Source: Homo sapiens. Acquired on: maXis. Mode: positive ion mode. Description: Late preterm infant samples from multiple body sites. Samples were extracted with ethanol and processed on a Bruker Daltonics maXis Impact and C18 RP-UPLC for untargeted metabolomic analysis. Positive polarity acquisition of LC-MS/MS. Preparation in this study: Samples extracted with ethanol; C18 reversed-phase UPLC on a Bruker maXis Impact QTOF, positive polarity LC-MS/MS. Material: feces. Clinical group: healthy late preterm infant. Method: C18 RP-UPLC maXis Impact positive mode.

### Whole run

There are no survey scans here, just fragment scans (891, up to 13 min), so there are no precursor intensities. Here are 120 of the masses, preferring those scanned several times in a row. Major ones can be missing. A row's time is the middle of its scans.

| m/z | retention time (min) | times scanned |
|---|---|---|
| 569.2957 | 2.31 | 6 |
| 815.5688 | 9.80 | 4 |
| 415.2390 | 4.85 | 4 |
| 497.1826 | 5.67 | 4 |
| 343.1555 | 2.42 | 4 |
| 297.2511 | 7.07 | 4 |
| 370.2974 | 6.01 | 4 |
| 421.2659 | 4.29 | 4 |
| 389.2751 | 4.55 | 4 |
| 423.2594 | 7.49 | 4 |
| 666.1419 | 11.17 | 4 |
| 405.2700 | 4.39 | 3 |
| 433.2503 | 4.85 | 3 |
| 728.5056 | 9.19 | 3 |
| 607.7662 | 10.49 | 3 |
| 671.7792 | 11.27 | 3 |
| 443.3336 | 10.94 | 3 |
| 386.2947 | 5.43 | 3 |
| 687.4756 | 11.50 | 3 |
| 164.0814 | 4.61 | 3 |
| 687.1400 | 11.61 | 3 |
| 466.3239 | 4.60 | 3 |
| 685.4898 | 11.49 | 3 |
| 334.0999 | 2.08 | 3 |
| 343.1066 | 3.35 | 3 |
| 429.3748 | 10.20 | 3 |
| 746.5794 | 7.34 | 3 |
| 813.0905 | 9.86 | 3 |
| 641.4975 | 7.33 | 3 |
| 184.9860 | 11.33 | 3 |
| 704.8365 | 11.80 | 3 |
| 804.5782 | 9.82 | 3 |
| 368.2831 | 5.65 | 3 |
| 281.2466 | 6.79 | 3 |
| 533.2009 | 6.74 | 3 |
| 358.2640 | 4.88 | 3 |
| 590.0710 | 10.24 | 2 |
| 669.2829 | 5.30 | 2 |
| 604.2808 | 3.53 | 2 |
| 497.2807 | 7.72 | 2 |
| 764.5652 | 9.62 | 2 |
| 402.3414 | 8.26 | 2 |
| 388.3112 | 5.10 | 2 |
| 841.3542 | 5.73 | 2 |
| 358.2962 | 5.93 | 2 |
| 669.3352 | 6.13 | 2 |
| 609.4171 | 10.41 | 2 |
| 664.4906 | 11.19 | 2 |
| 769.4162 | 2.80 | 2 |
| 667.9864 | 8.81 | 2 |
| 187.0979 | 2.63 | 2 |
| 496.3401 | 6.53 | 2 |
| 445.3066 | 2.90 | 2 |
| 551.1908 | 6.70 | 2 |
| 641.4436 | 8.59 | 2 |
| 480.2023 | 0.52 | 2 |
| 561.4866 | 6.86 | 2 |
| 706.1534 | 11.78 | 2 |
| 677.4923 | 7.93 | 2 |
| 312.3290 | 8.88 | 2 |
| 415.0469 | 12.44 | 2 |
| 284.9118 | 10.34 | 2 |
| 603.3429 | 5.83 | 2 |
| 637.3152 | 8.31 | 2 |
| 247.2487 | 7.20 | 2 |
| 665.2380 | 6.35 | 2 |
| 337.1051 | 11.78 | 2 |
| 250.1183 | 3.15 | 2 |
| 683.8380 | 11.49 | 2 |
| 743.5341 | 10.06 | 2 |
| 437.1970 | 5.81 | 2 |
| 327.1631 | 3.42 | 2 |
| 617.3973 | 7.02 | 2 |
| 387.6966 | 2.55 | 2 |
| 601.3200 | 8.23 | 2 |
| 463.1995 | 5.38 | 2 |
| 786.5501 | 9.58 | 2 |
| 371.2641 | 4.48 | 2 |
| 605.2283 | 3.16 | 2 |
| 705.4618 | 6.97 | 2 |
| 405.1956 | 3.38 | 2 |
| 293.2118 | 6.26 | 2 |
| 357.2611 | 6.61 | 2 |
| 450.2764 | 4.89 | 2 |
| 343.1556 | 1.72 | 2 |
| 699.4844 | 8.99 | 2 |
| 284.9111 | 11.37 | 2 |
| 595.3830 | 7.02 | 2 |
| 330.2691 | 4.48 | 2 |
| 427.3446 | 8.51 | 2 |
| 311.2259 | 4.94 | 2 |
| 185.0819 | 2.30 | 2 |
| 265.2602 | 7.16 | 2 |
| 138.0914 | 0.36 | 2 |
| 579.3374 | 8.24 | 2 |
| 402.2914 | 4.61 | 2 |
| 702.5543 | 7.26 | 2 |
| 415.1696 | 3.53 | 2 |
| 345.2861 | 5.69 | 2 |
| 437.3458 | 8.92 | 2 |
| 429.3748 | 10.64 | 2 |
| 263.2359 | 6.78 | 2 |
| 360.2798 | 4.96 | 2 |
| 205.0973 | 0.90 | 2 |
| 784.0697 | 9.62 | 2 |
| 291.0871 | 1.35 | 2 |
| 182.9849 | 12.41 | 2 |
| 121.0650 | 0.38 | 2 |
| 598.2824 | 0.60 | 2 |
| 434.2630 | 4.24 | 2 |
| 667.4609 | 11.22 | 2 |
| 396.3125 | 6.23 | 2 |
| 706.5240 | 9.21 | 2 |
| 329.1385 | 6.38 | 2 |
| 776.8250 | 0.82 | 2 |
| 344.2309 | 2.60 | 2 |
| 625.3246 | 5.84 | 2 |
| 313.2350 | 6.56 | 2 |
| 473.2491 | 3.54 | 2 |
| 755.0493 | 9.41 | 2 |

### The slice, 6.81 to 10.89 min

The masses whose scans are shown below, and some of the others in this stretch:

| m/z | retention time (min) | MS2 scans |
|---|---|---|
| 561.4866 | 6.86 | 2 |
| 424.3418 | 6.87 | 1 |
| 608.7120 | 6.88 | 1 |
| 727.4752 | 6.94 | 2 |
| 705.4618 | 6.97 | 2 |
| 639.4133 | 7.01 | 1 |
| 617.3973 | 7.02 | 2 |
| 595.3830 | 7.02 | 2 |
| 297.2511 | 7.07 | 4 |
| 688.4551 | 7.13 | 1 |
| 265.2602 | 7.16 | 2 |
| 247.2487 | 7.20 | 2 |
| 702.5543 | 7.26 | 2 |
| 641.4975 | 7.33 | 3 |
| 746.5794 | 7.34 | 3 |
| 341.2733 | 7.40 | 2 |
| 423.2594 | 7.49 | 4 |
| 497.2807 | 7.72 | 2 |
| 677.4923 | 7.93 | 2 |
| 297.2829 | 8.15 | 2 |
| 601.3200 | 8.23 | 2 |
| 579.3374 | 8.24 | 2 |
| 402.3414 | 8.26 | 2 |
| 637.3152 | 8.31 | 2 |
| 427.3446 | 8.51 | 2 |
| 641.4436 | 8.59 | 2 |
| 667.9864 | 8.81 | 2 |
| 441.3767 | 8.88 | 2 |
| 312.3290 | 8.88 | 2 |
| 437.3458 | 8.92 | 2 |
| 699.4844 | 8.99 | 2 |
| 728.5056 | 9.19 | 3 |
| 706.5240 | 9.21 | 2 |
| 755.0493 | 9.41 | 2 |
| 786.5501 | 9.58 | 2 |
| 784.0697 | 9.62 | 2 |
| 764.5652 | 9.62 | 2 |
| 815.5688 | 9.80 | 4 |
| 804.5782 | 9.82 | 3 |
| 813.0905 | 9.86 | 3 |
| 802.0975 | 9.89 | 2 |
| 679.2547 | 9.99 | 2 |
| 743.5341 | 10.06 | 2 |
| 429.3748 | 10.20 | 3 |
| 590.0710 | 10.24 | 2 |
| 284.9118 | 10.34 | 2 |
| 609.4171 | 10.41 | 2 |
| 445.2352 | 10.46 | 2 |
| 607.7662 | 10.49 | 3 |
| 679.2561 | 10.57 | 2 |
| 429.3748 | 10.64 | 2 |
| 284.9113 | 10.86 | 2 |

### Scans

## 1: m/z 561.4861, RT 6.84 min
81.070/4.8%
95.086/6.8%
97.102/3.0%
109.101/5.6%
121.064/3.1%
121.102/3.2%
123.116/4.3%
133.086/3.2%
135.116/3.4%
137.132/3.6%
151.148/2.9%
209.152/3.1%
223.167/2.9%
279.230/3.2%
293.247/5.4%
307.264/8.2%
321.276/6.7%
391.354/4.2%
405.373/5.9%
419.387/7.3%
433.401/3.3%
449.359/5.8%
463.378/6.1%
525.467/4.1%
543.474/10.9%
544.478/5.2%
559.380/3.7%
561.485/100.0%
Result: Ion formula C36H65O4+; adduct and structure open. Likely class: Fatty Acyls.
Annotated peaks: m/z 81.070 C6H9+ | m/z 95.086 C7H11+ | m/z 97.102 C7H13+ | m/z 109.101 C8H13+ | m/z 121.064 C8H9O+ | m/z 121.102 C9H13+ | m/z 137.132 C10H17+ | m/z 151.148 C11H19+ | m/z 293.247 C19H33O2+ | m/z 307.264 C20H35O2+ | m/z 405.373 C27H49O2+ | m/z 419.387 C28H51O2+ | m/z 463.378 C29H51O4+ (C7H14 lost) | m/z 525.467 C36H61O2+ (2 H2O lost) | m/z 561.485 C36H65O4+ (precursor)

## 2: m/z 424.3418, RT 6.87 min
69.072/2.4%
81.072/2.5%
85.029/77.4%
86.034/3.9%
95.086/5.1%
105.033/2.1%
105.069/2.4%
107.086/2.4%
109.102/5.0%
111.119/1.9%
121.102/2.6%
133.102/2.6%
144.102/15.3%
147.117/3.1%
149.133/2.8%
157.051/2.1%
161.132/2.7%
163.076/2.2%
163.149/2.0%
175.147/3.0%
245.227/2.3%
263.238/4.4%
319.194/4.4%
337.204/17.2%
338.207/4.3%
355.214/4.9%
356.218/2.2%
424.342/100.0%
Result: Likely the lipid CAR 18:2 (C25H46NO4, [M]+).
Annotated peaks: m/z 85.029 C4H5O2+ | m/z 95.086 C7H11+ | m/z 109.102 C8H13+ | m/z 144.102 C7H14NO2+ | m/z 147.117 C11H15+ | m/z 263.238 C18H31O+ | m/z 424.342 C25H46NO4+ (precursor)

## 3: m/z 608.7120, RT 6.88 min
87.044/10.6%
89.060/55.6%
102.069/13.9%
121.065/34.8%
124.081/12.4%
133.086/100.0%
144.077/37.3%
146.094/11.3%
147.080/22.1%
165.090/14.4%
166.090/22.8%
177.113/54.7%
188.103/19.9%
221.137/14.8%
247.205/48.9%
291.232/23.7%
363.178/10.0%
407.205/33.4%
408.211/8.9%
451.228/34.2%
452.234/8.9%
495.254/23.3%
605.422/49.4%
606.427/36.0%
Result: Small ions: 89.060 C4H9O2+, 87.044 C4H7O2+. Often a marker: 89.060 (polyethylene glycol unit); isomers are possible. No formula scored well. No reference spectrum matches.

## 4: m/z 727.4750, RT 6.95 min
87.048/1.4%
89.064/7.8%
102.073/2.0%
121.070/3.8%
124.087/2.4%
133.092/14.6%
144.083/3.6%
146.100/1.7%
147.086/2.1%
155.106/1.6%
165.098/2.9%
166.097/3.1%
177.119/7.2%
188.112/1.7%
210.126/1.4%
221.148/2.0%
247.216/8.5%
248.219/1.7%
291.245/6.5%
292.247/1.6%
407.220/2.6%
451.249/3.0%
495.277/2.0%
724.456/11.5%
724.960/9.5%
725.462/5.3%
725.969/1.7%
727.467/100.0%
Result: Small ions: 166.097 C8H12N3O+, 124.087 C6H10N3+. No formula scored well. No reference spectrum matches.

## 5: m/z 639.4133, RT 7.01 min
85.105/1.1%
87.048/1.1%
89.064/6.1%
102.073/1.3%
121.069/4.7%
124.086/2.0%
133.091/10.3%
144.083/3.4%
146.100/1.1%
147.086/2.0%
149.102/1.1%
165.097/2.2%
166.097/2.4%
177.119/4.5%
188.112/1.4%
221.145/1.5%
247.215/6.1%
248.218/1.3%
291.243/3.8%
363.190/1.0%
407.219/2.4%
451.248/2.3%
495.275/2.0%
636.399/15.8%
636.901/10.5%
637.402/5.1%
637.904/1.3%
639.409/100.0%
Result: Best ion formula, uncertain: C33H60NaO10+. This scan alone may not settle the call.

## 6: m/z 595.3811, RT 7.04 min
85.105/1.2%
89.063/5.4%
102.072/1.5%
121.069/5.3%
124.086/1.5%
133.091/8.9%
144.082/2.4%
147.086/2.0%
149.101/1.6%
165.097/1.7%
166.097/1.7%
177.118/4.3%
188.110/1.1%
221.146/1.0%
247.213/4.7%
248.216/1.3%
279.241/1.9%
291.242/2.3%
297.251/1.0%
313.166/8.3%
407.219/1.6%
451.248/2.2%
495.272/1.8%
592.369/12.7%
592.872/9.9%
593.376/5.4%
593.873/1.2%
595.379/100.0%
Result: Best ion formula, uncertain: C31H56NaO9+. This scan alone may not settle the call.

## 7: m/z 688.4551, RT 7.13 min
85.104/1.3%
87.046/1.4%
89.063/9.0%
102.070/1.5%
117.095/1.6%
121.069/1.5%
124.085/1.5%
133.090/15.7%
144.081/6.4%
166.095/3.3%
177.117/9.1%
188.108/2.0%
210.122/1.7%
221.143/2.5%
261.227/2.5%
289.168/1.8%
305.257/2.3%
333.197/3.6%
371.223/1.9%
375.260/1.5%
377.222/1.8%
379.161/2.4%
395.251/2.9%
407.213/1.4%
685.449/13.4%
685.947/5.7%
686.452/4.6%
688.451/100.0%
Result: Small ions: 144.081 C10H10N+. No formula scored well. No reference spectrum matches.

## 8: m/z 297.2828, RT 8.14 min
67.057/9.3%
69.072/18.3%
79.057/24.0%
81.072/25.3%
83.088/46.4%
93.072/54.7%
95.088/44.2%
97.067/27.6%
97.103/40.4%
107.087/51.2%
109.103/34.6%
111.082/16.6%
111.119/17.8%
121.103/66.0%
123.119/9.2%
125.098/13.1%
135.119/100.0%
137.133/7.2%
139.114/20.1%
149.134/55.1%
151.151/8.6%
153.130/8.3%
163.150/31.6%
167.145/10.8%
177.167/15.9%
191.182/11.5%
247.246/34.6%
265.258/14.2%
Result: Losses from the precursor: CH4O to 265.258. No formula scored well. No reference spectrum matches.

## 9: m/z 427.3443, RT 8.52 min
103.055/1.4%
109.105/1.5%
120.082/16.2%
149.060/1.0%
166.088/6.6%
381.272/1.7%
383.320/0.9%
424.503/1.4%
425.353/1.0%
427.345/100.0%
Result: Small ions: 120.082 C8H10N+, 103.055 C8H7+. Often a marker: 120.082 (phenylalanine immonium); isomers are possible. No formula scored well. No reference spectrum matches.

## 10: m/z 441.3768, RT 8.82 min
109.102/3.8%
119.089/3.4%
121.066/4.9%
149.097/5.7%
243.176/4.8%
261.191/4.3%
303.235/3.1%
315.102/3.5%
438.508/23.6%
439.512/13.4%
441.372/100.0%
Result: Small ions: 149.097 C10H13O+, 121.066 C8H9O+, 109.102 C8H13+. No formula scored well. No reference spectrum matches.

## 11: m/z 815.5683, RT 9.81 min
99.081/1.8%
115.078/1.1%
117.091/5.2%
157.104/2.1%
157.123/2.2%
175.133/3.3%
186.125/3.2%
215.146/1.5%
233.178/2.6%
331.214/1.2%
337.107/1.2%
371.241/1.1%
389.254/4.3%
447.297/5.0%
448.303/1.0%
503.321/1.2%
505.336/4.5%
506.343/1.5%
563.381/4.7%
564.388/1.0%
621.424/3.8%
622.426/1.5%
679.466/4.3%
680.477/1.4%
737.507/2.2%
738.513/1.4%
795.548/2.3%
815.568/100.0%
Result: Small ions: 157.123 C9H17O2+, 99.081 C6H11O+. No formula scored well. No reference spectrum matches.

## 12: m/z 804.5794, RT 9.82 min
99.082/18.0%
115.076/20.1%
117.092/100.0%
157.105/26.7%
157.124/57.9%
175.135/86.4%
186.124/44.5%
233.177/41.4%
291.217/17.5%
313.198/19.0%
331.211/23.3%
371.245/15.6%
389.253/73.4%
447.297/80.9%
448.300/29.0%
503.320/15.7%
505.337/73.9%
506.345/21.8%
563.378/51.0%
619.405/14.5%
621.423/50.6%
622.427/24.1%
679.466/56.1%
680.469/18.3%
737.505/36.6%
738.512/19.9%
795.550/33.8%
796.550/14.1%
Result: Small ions: 117.092 C6H13O2+. No formula scored well. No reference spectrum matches.

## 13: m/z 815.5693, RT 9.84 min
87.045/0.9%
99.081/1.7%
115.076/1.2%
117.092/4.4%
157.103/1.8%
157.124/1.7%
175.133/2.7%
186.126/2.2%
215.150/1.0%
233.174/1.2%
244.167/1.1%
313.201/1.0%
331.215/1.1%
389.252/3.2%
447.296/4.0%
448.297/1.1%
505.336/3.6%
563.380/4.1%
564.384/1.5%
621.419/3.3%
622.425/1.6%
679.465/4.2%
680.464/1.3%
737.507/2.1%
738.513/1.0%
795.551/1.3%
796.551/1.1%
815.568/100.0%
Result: Small ions: 157.124 C9H17O2+, 117.092 C6H13O2+, 99.081 C6H11O+, 87.045 C4H7O2+. No formula scored well. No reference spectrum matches.

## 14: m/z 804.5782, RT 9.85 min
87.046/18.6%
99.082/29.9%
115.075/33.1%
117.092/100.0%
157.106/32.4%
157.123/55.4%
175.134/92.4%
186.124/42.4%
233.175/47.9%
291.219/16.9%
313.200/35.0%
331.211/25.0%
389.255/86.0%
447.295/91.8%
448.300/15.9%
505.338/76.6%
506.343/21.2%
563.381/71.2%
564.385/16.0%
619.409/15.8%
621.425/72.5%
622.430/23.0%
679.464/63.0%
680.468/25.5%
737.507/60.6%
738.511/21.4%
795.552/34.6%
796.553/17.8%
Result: Small ions: 157.123 C9H17O2+, 117.092 C6H13O2+, 99.082 C6H11O+. No formula scored well. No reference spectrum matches.

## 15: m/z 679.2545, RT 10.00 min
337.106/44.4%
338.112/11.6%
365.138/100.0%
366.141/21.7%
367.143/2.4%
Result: Tentative formulas, best first: C40H39O10+ 0.26. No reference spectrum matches.

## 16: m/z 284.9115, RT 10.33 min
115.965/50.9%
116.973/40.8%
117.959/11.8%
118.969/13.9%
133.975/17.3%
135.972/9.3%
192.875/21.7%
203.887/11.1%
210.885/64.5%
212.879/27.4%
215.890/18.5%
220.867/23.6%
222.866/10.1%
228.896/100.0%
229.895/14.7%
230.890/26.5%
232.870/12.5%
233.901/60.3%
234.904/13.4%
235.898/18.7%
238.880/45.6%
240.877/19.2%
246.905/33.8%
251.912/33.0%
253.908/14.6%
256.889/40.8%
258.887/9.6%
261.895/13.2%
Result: Reads as inorganic or metal-containing ion.

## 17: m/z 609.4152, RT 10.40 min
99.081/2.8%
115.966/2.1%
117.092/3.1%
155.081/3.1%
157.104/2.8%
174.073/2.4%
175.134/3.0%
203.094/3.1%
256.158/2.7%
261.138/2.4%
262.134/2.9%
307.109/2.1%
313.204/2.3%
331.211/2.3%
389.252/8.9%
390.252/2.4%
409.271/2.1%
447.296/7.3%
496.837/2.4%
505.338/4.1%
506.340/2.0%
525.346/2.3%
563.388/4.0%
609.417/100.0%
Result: Small ions: 117.092 C6H13O2+, 99.081 C6H11O+. No formula scored well. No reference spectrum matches.

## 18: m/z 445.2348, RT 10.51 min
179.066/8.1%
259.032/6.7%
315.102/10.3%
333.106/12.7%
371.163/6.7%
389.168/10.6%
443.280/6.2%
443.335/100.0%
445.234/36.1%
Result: Best ion formula, uncertain: C20H39NaO7P+. This ion alone may not settle the call. Much of the strong signal is not assigned to this ion.

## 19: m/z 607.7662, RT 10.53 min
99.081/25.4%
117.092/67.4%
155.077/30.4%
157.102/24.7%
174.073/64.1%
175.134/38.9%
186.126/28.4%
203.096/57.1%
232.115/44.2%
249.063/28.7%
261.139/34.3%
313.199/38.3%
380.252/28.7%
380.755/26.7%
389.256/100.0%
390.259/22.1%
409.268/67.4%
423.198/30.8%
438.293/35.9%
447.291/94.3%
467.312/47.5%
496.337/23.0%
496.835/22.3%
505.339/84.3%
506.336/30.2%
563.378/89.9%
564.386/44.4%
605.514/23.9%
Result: Small ions: 157.102 C12H13+, 117.092 C6H13O2+. No formula scored well. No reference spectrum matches.

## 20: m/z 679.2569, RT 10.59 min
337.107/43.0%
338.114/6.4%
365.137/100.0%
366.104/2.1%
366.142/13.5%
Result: Tentative formulas, best first: C40H39O10+ 0.10. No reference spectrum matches.

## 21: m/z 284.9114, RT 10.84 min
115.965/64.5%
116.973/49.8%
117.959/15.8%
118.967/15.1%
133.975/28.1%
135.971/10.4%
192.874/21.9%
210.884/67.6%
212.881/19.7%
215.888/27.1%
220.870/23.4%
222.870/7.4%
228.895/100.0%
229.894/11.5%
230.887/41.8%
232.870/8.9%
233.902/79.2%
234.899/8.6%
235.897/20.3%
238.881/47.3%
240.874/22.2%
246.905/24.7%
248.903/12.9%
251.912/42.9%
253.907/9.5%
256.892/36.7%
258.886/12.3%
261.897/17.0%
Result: Reads as inorganic or metal-containing ion.

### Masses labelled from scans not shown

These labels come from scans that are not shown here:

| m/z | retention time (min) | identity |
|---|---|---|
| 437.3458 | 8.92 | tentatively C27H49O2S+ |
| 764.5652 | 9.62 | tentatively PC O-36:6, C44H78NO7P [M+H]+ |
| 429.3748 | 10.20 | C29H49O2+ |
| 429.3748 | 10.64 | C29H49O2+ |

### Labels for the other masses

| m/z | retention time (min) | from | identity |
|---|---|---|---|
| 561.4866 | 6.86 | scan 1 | C36H65O4+ |
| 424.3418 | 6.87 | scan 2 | likely CAR 18:2, C25H46NO4 [M]+ |
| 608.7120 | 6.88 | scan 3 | unknown |
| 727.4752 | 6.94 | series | likely a PEG-type polymer or detergent, one of a series 44.026 Da apart in neutral mass |
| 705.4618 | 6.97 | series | likely a PEG-type polymer or detergent, one of a series 44.026 Da apart in neutral mass |
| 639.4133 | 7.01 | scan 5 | tentatively C33H60NaO10+ |
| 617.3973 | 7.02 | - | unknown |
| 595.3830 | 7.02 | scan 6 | tentatively C31H56NaO9+ |
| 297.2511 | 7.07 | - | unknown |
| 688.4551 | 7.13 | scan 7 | unknown |
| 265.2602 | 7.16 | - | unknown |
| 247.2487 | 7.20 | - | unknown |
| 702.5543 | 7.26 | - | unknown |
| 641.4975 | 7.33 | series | likely a PEG-type polymer or detergent, one of a series 44.026 Da apart in neutral mass |
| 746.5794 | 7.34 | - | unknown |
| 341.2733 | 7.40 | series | likely a PEG-type polymer or detergent, one of a series 44.026 Da apart in neutral mass |
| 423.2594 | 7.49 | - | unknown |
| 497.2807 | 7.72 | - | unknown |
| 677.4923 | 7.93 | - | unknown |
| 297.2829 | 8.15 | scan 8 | unknown |
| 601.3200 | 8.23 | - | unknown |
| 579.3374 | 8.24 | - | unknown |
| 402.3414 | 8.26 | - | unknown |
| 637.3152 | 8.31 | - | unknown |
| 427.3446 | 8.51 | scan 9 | unknown |
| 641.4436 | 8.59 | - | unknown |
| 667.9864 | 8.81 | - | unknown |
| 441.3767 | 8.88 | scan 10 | unknown |
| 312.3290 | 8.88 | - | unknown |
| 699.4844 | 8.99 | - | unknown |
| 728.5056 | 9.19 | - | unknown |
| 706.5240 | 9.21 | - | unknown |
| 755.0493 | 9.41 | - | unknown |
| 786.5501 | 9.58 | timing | probably [M+Na]+ of the molecule that gives 764.5652 (tentatively PC O-36:6) |
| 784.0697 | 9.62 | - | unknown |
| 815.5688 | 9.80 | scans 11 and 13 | unknown |
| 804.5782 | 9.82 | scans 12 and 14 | unknown |
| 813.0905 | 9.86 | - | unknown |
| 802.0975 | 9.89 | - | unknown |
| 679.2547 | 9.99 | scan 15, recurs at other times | unknown (perhaps background, or a peak's tail) |
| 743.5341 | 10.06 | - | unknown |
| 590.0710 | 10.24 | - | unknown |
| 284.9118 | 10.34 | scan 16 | probably an inorganic or metal-containing ion |
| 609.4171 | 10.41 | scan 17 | unknown |
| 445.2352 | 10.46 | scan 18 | tentatively C20H39NaO7P+ (the spectrum may be mixed) |
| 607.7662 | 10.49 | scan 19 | unknown |
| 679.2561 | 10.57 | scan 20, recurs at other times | unknown (perhaps background, or a peak's tail) |
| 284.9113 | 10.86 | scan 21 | probably an inorganic or metal-containing ion |

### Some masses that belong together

- At 9.62 min, 2 masses probably come from one molecule, tentatively PC O-36:6 (C44H78NO7P): 764.5652 [M+H]+ and 786.5501 [M+Na]+.